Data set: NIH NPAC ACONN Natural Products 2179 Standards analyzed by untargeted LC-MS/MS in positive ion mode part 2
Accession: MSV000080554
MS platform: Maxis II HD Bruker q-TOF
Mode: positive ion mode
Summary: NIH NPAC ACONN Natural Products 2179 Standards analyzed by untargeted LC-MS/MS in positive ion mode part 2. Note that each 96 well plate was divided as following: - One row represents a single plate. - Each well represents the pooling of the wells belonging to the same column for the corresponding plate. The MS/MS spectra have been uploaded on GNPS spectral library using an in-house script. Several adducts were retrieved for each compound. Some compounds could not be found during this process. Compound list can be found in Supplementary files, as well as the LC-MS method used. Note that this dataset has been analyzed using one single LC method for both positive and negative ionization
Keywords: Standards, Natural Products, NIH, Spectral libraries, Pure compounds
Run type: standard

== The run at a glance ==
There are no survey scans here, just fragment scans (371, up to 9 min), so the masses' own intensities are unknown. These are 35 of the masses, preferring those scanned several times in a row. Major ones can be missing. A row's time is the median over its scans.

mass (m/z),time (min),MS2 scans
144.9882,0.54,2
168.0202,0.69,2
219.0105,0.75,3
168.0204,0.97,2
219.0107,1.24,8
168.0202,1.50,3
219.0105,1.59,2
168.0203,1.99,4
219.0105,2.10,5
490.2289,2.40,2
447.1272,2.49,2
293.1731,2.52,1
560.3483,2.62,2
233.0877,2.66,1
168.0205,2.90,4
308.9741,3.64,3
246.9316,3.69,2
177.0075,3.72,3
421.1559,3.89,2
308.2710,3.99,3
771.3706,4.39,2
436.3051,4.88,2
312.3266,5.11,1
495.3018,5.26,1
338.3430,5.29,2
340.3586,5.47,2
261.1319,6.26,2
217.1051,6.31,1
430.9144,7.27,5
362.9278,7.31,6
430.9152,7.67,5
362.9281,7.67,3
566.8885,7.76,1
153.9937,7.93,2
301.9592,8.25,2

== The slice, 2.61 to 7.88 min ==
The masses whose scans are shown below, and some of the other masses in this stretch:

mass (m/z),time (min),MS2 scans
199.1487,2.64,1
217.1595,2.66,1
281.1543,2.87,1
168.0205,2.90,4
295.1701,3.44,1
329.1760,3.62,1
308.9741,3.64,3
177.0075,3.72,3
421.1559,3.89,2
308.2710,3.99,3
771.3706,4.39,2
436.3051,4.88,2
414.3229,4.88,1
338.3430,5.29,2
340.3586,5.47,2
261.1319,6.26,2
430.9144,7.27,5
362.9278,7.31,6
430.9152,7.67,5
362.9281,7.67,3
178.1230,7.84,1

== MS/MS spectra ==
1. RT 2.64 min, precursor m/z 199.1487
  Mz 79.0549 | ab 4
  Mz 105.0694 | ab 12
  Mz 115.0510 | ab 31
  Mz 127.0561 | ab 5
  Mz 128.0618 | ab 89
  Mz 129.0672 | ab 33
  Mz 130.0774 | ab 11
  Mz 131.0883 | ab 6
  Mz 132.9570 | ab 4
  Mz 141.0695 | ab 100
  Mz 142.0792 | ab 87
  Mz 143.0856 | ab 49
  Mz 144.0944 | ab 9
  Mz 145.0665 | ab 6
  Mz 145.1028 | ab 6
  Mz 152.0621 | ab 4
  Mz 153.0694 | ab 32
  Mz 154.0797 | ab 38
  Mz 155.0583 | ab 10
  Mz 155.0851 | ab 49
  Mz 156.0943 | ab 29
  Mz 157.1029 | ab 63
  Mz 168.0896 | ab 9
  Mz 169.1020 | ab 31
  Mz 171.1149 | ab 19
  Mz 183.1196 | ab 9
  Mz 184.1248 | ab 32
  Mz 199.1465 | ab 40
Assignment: Composition C15H19+; not identified further.

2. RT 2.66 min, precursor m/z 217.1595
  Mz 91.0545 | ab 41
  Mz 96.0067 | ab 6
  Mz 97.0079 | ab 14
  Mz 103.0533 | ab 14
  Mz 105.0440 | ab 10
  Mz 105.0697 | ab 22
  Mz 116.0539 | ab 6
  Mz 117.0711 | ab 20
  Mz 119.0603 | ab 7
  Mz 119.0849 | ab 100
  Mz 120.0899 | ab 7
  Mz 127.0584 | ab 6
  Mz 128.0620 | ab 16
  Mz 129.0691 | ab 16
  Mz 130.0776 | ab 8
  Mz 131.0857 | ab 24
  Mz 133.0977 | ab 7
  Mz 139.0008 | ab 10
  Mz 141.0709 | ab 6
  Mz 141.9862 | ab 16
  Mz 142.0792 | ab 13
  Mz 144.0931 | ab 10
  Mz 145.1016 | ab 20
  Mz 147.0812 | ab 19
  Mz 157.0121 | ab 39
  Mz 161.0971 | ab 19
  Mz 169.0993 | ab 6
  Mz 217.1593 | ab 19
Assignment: Composition C15H21O+; not identified further.

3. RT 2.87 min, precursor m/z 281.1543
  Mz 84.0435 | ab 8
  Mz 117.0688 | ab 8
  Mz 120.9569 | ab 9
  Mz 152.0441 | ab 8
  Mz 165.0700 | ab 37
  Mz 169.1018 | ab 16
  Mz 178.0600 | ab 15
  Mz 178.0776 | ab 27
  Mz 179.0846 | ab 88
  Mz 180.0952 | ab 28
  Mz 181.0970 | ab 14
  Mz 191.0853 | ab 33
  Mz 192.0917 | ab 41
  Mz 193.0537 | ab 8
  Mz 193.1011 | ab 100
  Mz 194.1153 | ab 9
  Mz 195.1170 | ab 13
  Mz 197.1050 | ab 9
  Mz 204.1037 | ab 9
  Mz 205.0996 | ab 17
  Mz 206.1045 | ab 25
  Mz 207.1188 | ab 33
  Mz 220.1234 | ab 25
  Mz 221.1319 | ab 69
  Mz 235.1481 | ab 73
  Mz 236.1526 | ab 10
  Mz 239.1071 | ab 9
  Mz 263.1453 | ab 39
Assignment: Composition C19H21O2+; not identified further.

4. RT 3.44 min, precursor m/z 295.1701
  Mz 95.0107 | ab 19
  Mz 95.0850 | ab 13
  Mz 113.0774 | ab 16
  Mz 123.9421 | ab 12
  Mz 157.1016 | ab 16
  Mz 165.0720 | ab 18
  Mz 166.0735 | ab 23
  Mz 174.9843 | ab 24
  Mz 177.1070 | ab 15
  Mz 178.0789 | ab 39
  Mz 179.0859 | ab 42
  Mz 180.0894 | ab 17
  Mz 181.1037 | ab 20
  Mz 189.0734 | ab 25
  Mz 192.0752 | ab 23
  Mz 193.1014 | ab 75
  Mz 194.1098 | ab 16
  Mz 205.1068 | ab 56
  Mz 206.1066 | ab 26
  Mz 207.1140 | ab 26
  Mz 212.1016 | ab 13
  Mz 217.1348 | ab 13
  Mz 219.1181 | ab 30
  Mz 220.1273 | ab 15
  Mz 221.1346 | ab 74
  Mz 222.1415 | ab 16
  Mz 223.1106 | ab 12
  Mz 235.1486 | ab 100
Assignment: Composition C20H23O2+; not identified further.

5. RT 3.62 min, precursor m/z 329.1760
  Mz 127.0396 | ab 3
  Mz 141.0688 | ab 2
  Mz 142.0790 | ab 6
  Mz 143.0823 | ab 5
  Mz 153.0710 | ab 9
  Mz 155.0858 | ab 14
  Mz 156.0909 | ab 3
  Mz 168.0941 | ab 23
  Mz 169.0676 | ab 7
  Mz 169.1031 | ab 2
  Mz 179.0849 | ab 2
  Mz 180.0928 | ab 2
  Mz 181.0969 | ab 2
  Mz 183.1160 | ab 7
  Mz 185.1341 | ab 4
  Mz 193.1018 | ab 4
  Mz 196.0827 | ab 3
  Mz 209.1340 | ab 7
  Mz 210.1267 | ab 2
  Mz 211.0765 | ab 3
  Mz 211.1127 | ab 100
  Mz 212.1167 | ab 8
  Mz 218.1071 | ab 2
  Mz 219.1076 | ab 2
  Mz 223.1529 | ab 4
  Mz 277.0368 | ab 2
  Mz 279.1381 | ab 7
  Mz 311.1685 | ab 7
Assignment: Composition C20H25O4+; not identified further.

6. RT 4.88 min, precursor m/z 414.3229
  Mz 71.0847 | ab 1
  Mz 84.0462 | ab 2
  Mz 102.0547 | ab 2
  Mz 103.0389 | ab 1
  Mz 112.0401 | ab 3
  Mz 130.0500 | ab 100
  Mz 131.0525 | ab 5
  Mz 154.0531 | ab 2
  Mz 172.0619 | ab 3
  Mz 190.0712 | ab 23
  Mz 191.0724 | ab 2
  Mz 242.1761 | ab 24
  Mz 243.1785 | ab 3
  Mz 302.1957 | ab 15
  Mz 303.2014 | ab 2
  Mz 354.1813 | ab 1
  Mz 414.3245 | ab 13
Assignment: C23H44NO5+; most likely C23H43NO5 as [M+H]+. No structure assigned.

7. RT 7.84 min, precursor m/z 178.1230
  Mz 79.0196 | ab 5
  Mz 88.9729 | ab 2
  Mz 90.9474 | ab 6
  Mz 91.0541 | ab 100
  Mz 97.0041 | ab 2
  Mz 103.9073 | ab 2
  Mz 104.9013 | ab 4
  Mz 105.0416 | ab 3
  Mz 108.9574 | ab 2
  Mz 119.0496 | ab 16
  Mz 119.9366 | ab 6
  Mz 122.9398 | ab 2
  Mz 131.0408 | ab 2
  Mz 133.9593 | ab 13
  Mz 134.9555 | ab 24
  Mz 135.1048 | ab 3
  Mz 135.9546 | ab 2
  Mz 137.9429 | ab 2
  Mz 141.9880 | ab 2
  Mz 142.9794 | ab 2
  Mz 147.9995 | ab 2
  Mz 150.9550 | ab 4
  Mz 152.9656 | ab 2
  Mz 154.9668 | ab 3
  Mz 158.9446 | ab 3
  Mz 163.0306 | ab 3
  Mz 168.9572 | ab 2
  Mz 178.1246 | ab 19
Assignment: Composition C11H16NO+; not identified further.

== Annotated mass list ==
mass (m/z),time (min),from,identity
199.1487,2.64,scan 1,C15H19+
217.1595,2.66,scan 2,C15H21O+
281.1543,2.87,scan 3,C19H21O2+
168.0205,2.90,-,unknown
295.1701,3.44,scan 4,C20H23O2+
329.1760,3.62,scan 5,C20H25O4+
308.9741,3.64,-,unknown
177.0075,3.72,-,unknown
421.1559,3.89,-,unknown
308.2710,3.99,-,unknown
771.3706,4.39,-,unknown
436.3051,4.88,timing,probably [M+Na]+ of the molecule that gives 414.3229 (C23H43NO5)
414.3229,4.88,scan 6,probably C23H43NO5 [M+H]+
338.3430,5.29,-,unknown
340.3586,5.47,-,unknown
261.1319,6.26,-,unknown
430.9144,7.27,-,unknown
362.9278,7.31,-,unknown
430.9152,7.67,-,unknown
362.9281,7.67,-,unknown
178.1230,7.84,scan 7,C11H16NO+

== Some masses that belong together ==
- At 4.88 min, 2 masses probably come from one molecule, C23H43NO5: 414.3229 [M+H]+ and 436.3051 [M+Na]+.